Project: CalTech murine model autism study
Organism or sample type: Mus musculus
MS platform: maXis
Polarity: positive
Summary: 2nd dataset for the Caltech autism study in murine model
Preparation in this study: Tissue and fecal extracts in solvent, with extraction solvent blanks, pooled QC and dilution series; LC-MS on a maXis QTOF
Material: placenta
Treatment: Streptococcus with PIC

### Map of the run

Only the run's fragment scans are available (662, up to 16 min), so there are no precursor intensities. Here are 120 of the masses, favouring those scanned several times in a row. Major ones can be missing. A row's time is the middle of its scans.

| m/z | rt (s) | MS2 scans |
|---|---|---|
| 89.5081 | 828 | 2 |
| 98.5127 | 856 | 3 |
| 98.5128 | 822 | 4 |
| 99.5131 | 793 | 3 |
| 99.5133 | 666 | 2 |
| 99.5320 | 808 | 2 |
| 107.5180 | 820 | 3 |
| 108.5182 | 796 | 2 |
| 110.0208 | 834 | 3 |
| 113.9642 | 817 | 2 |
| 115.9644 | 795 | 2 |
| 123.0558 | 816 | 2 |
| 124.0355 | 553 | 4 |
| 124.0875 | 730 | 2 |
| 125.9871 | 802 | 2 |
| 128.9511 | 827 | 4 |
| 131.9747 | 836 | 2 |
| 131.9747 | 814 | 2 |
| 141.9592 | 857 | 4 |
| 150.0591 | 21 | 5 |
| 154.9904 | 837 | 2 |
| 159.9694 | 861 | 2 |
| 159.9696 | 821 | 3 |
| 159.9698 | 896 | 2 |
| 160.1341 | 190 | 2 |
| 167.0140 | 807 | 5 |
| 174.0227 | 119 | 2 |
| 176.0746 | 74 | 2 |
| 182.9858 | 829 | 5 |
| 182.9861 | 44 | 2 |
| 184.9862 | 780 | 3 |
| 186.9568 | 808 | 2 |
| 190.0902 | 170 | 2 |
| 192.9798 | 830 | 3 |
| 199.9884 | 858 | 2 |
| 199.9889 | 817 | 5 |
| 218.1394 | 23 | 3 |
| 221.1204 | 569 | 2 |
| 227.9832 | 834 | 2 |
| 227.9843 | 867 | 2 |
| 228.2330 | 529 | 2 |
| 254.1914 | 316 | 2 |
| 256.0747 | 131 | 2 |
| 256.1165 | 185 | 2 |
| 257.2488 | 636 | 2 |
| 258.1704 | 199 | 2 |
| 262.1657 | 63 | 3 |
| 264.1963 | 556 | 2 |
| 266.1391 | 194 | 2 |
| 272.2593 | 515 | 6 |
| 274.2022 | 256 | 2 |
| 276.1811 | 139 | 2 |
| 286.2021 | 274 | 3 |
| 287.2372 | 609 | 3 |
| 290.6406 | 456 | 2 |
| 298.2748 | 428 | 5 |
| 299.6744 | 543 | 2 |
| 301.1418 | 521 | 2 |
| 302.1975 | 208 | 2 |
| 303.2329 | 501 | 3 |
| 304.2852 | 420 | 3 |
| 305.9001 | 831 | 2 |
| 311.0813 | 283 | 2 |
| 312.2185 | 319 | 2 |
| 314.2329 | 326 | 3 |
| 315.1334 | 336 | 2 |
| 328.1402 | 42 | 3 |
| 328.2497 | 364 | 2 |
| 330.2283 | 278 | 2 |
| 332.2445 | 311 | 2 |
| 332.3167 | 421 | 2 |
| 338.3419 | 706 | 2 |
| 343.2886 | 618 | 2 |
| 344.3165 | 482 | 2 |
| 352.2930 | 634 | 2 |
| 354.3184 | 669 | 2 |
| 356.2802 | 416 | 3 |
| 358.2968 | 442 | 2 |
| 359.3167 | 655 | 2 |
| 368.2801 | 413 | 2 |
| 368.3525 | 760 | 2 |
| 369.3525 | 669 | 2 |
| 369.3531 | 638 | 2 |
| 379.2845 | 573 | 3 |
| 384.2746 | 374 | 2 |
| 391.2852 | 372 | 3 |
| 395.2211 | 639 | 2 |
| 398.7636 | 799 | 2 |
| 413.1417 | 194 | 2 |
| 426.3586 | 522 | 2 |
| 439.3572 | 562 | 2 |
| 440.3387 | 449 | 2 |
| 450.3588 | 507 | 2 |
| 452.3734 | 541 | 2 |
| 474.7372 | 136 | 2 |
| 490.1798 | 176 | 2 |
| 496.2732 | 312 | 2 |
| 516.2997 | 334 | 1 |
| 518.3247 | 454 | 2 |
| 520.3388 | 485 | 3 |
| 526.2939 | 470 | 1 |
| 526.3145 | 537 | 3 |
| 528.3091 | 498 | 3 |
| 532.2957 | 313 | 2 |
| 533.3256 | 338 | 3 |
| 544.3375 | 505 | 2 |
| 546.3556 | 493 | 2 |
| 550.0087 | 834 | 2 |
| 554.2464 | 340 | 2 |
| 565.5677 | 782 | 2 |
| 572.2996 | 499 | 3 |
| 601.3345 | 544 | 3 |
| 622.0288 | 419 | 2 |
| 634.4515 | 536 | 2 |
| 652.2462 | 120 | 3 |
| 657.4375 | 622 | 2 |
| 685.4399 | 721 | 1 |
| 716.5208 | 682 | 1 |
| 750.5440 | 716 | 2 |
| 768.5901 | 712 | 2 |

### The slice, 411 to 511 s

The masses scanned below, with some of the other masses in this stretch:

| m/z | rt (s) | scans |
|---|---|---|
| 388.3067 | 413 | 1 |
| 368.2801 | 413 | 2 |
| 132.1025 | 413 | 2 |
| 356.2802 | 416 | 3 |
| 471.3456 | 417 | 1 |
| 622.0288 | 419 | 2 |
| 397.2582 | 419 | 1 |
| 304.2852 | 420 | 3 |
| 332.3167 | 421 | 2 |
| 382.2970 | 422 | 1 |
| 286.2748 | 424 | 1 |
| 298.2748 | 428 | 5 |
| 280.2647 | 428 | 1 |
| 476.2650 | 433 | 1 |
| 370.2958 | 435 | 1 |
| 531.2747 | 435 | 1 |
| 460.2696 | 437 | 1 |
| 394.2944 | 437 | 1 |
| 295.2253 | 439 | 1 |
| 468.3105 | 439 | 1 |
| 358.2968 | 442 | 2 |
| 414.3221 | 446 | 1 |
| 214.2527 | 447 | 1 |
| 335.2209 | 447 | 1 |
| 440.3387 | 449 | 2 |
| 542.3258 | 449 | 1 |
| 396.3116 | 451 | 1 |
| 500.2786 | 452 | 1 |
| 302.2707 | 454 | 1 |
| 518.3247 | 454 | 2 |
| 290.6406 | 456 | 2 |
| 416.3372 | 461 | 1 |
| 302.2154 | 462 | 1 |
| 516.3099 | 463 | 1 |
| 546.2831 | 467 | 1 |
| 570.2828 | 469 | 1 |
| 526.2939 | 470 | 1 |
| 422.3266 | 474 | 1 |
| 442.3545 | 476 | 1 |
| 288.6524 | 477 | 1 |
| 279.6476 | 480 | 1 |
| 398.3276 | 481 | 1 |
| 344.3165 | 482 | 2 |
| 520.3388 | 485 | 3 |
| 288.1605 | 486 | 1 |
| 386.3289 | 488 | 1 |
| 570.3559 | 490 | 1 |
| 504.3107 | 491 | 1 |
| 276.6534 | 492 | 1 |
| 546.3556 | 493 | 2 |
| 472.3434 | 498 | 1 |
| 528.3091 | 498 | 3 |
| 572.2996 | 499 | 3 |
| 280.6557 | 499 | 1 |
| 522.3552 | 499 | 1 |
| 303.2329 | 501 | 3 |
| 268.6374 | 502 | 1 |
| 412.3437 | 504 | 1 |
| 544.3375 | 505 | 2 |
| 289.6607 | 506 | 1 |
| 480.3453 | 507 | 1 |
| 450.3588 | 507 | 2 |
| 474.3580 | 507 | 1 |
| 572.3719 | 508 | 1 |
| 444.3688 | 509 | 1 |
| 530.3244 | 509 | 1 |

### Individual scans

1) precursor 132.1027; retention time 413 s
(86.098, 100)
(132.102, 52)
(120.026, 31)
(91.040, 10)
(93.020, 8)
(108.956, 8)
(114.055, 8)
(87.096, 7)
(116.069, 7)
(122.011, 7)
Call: Ion formula C6H14NO2+; adduct and structure open. A better scan would help confirm this.

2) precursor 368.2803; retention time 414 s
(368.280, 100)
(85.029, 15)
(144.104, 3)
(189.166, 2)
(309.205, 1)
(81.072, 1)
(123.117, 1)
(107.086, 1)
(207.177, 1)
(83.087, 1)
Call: Ion formula C21H38NO4+; adduct and structure open. (p = 0.92). Class: Fatty Acyls. A better scan would help confirm this.
Annotated peaks:
85.029 C4H5O2+
107.086 C8H11+
123.117 C9H15+
368.280 precursor

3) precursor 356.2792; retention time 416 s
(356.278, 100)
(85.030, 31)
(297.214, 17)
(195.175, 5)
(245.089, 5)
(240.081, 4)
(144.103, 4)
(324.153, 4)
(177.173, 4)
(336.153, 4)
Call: Low-mass fragments fit 144.103 C7H14NO2+.

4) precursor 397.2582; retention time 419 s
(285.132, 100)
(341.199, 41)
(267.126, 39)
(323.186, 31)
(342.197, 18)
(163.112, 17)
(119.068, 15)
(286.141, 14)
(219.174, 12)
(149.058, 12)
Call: Best ion formula, uncertain: C22H37O6+. A better scan would help confirm this.

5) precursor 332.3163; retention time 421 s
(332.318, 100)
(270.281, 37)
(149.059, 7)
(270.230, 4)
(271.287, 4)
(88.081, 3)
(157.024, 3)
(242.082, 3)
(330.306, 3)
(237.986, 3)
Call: Best ion formula, uncertain: C19H42NO3+. (p = 0.80).
Annotated peaks:
270.281 C17H36NO+ (C2H6O2 lost)
332.318 precursor

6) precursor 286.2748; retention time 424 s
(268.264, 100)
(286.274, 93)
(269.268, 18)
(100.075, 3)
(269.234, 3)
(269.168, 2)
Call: Likely formula C17H35NO2 ([M+H]+, ion C17H36NO2+). A better scan would help confirm this. (p = 0.79).
Annotated peaks:
268.264 C17H34NO+ (H2O lost)
286.274 precursor

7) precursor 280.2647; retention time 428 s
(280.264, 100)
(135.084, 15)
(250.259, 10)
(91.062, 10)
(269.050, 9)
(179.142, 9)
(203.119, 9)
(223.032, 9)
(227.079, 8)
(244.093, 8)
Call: Best ion formula, uncertain: C18H34NO+. This spectrum alone may not be enough to confirm it.

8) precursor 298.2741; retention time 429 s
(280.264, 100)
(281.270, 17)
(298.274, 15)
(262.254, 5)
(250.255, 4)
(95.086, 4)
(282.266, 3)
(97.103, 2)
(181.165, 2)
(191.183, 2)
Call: Ion formula C18H36NO2+; adduct and structure open. A better scan would help confirm this. (p = 0.96).
Annotated peaks:
250.255 C17H32N+ (CH4O2 lost)
262.254 C18H32N+ (2 H2O lost)
280.264 C18H34NO+ (H2O lost)
298.274 precursor

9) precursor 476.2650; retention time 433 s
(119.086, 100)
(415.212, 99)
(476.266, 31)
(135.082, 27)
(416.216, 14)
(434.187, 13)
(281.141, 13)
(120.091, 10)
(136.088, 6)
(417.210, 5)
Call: Low-mass fragments fit 135.082 C9H11O+, 119.086 C9H11+.

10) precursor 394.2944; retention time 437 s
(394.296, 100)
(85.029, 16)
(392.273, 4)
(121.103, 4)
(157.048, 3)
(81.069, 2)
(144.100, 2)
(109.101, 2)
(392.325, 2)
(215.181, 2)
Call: Best ion formula, uncertain: C23H40NO4+. A better scan would help confirm this. (p = 0.76).
Annotated peaks:
81.069 C6H9+
85.029 C4H5O2+
109.101 C8H13+
215.181 C16H23+ (C7H17NO4 lost)
394.296 precursor

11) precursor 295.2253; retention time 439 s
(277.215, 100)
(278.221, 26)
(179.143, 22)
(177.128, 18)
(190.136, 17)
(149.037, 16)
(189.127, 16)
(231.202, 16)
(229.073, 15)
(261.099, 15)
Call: Best ion formula, uncertain: C16H32NaO3+. Another ion of the same compound would help confirm this. Some main peaks are unassigned, so the spectrum may be mixed.

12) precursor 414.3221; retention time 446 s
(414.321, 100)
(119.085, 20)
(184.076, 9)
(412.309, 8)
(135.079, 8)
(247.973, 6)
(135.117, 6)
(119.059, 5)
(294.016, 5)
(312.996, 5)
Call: Low-mass fragments fit 135.117 C10H15+, 119.085 C9H11+.

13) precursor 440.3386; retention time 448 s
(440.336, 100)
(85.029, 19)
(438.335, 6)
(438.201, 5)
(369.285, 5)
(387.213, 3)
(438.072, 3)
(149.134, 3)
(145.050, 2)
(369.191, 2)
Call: Best ion formula, uncertain: C25H46NO5+.

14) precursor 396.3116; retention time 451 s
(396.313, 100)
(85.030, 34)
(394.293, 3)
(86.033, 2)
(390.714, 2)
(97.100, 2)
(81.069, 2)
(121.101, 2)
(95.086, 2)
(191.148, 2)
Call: Best ion formula, uncertain: C23H42NO4+.

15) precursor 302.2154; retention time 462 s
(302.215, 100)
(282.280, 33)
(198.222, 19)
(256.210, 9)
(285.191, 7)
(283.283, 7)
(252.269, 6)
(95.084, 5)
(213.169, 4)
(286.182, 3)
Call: Neutral losses: CH2O2 to 256.210.

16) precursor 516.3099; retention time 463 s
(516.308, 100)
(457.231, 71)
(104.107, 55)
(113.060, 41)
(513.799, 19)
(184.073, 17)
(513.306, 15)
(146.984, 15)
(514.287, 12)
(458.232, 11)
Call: Best ion formula, uncertain: C26H47NO7P+.

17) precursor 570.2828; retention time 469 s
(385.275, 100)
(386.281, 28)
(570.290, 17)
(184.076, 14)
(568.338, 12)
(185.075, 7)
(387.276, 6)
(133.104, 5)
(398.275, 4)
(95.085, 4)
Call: Likely formula C28H44NO9P ([M+H]+, ion C28H45NO9P+). (p = 0.71). Class: Glycerophospholipids.
Annotated peaks:
184.076 C12H10NO+
387.276 C21H39O6+ (C7H6NO3P lost)
570.290 precursor

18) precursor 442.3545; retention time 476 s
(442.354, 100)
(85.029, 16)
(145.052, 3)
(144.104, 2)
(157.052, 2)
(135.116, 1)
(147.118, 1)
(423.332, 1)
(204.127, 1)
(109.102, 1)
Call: Best ion formula, uncertain: C25H48NO5+. (p = 0.54).
Annotated peaks:
85.029 C4H5O2+
109.102 C8H13+
145.052 C9H7NO+•
147.118 C11H15+
442.354 precursor

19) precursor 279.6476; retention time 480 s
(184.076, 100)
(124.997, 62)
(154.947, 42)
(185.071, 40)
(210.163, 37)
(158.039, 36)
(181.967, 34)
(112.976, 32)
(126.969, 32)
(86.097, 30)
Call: Unknown.

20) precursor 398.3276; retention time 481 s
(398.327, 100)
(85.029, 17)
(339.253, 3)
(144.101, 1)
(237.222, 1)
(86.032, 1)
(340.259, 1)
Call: acylcarnitine; CAR 16:1; C23H43NO4; [M+H]+.
Annotated peaks:
85.029 C4H5O2+
237.222 C16H29O+ (C7H15NO3 lost)
339.253 C20H35O4+ (C3H9N lost)
398.327 precursor

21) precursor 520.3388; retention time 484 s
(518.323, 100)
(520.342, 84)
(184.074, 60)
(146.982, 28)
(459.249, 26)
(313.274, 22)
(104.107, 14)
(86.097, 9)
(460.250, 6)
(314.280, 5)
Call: Ion formula C26H51NO7P+; adduct and structure open.

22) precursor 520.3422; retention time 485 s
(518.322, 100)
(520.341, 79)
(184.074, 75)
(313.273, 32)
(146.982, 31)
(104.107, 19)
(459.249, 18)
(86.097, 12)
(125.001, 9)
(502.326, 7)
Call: Ion formula C26H51NO7P+; adduct and structure open. A better scan would help confirm this.

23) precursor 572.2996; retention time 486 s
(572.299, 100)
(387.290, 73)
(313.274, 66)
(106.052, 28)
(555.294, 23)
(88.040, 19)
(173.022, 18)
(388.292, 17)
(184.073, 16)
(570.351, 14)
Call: Likely the lipid LPS 22:5 (C28H46NO9P, [M+H]+). (p = 0.88).
Annotated peaks:
88.040 C3H6NO2+
173.022 C3H10O6P+
313.274 C19H37O3+
387.290 C25H39O3+ (C3H8NO6P lost)
572.299 precursor

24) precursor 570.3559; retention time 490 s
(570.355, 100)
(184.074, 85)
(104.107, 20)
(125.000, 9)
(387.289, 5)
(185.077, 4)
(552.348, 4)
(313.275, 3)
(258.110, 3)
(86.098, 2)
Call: lysophosphatidylcholine; LPC 22:5; C30H52NO7P; [M+H]+.
Annotated peaks:
104.107 C5H14NO+
125.000 C2H6O4P+
184.074 C5H15NO4P+
387.289 C25H39O3+ (C5H14NO4P lost)
552.348 C30H51NO6P+ (H2O lost)
570.355 precursor

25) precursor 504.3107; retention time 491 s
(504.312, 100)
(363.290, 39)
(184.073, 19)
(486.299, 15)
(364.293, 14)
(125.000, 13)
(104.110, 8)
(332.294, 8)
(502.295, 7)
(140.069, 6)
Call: Ion formula C25H47NO7P+; adduct and structure open. (p = 0.90). Class: Glycerophospholipids.
Annotated peaks:
125.000 C2H6O4P+
363.290 C23H39O3+ (C2H8NO4P lost)
486.299 C25H45NO6P+ (H2O lost)
504.312 precursor

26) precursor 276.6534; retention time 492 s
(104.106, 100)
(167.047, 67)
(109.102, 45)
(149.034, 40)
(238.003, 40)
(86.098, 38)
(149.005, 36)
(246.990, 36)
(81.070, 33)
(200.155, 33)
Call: Not annotated.

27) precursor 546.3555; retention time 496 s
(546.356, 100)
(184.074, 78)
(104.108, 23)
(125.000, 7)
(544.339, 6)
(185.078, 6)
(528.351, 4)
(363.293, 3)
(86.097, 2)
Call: Lipid: LPC 20:3 (C28H52NO7P, [M+H]+).
Annotated peaks:
104.108 C5H14NO+
125.000 C2H6O4P+
184.074 C5H15NO4P+
546.356 precursor

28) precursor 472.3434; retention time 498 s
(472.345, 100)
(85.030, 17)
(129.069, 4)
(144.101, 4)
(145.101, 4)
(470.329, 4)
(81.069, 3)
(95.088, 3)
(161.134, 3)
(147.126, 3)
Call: Best ion formula, uncertain: C29H46NO4+.

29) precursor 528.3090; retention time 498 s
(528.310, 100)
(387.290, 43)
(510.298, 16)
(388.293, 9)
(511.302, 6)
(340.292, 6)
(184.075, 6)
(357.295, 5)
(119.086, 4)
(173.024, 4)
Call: Ion formula C27H47NO7P+; adduct and structure open. (p = 0.99). Class: Glycerophospholipids.
Annotated peaks:
119.086 C9H11+
184.075 C5H15NO4P+
387.290 C25H39O3+ (C2H8NO4P lost)
510.298 C27H45NO6P+ (H2O lost)
528.310 precursor

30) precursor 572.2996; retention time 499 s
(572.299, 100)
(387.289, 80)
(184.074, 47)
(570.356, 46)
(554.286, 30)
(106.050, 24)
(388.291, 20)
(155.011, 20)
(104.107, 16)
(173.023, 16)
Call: A weak lead: LPS 22:5, C28H46NO9P, [M+H]+. (p = 0.55).
Annotated peaks:
104.107 C5H14NO+
106.050 C3H8NO3+
155.011 C3H8O5P+
184.074 C5H15NO4P+
387.289 C25H39O3+ (C3H8NO6P lost)
572.299 precursor

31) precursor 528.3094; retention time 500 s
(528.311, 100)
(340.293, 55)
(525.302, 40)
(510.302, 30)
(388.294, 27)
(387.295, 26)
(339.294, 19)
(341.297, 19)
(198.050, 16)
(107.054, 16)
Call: Best ion formula, uncertain: C27H47NO7P+. A better scan would help confirm this.

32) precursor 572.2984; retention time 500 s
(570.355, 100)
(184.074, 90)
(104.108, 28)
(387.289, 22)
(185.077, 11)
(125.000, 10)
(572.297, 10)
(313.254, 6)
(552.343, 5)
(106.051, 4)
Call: Best ion formula, uncertain: C28H47NO9P+. (p = 0.90). Class: Glycerophospholipids. A better scan would help confirm this.
Annotated peaks:
104.108 C5H14NO+
125.000 C2H6O4P+
184.074 C5H15NO4P+
313.254 C22H33O+
387.289 C25H39O3+ (C3H8NO6P lost)
572.297 precursor

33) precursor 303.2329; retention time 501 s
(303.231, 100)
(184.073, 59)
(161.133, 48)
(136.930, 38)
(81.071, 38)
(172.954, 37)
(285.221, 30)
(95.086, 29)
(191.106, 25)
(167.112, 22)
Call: Low-mass fragments fit 161.133 C12H17+, 95.086 C7H11+, 81.071 C6H9+.

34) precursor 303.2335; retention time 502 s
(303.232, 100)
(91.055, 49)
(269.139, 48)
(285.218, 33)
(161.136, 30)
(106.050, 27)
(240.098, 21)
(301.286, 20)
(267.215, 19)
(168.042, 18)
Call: Ion formula C20H31O2+; adduct and structure open. A better scan would help confirm this. Some main peaks are unassigned, so the spectrum may be mixed.

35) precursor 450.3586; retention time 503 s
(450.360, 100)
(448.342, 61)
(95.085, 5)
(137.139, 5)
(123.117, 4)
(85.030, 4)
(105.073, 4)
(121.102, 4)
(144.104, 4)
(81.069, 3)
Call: Best ion formula, uncertain: C27H48NO4+.

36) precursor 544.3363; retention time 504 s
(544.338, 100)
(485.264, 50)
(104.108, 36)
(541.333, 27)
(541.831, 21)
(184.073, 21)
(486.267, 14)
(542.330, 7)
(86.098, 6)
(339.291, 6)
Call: Likely formula C26H52NO7P ([M+Na]+, ion C26H52NNaO7P+). (p = 0.95). Class: Glycerophospholipids.
Annotated peaks:
86.098 C5H12N+
104.108 C5H14NO+
339.291 C21H39O3+
485.264 C23H43NaO7P+ (C3H9N lost)
544.338 precursor

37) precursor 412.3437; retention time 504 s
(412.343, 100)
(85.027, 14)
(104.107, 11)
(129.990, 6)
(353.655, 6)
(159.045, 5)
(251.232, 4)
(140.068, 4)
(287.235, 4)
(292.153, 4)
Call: Best ion formula, uncertain: C24H46NO4+. A better scan would help confirm this.

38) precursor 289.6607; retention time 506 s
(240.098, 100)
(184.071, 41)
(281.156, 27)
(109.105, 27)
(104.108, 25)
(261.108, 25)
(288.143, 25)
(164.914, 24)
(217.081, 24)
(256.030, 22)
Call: Unknown.

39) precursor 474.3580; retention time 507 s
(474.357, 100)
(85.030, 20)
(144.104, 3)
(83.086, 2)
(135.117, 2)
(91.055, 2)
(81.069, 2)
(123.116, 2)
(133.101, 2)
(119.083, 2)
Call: Best ion formula, uncertain: C29H48NO4+.

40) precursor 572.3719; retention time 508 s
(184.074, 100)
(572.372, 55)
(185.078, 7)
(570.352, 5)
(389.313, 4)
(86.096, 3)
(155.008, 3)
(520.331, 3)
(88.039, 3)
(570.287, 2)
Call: Likely formula C30H54NO7P ([M+H]+, ion C30H55NO7P+). A better scan would help confirm this. (p = 0.76).
Annotated peaks:
184.074 C5H15NO4P+
572.372 precursor

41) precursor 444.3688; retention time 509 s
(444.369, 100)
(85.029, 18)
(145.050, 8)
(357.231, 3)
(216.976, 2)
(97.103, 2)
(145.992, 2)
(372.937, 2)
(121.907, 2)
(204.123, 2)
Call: Best ion formula, uncertain: C25H50NO5+. (p = 0.56). Class: Fatty Acyls.
Annotated peaks:
85.029 C4H5O2+
145.050 C6H9O4+
204.123 C9H18NO4+
444.369 precursor

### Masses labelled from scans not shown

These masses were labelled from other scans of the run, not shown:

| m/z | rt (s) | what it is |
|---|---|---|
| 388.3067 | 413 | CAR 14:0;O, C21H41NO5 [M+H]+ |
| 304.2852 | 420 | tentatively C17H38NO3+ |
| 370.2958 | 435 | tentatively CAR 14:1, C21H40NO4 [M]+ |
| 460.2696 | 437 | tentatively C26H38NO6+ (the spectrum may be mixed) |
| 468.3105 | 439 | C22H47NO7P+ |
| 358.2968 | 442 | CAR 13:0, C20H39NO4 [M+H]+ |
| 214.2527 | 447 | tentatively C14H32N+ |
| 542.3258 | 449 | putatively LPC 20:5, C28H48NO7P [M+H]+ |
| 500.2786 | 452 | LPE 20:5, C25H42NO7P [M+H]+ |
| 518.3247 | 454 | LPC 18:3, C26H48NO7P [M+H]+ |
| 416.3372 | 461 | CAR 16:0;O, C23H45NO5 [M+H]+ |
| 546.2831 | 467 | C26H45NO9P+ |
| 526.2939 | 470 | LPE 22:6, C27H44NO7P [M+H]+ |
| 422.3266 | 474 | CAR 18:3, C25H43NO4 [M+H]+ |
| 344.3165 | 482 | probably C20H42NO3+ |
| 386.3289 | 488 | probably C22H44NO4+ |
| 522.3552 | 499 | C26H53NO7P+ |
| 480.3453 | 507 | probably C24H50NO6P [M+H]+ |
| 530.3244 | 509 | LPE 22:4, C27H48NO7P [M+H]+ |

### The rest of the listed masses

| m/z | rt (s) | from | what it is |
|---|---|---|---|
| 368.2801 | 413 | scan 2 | probably C21H38NO4+ |
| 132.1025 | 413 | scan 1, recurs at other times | probably C6H14NO2+ (perhaps background, or a peak's tail) |
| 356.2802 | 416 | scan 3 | unassigned |
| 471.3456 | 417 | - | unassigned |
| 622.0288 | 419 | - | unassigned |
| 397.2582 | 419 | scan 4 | tentatively C22H37O6+ |
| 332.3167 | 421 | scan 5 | tentatively C19H42NO3+ |
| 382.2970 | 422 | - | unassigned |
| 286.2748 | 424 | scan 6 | probably C17H35NO2 [M+H]+ |
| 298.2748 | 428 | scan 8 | probably C18H36NO2+ |
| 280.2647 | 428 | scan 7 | tentatively C18H34NO+ |
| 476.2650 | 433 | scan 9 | unassigned |
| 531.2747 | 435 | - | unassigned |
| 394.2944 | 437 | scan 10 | tentatively C23H40NO4+ |
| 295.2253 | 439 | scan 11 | tentatively C16H32NaO3+ (the spectrum may be mixed) |
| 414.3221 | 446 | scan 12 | unassigned |
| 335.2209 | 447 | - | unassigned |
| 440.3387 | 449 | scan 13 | tentatively C25H46NO5+ |
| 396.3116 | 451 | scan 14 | tentatively C23H42NO4+ |
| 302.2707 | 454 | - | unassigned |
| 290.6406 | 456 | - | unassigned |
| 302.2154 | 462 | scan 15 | unassigned |
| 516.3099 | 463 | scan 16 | tentatively C26H47NO7P+ |
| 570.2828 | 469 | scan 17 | probably C28H44NO9P [M+H]+ |
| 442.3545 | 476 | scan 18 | tentatively C25H48NO5+ |
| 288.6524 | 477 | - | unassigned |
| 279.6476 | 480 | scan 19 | unassigned |
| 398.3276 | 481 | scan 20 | CAR 16:1, C23H43NO4 [M+H]+ |
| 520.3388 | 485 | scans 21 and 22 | probably C26H51NO7P+ |
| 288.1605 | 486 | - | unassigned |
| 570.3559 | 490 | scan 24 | LPC 22:5, C30H52NO7P [M+H]+ |
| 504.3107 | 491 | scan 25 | C25H47NO7P+ |
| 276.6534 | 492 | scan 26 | unassigned |
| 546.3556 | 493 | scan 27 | LPC 20:3, C28H52NO7P [M+H]+ |
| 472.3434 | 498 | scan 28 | tentatively C29H46NO4+ |
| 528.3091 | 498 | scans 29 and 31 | C27H47NO7P+ |
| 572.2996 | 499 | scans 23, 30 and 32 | likely LPS 22:5, C28H46NO9P [M+H]+ |
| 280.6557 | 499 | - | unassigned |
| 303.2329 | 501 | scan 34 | probably C20H31O2+ (the spectrum may be mixed) |
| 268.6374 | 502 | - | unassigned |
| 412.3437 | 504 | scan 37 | tentatively C24H46NO4+ |
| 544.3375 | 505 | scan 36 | probably C26H52NO7P [M+Na]+ |
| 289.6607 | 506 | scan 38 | unassigned |
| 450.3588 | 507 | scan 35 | tentatively C27H48NO4+ |
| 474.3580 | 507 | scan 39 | tentatively C29H48NO4+ |
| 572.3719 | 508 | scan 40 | probably C30H54NO7P [M+H]+ |
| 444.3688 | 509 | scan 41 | tentatively C25H50NO5+ |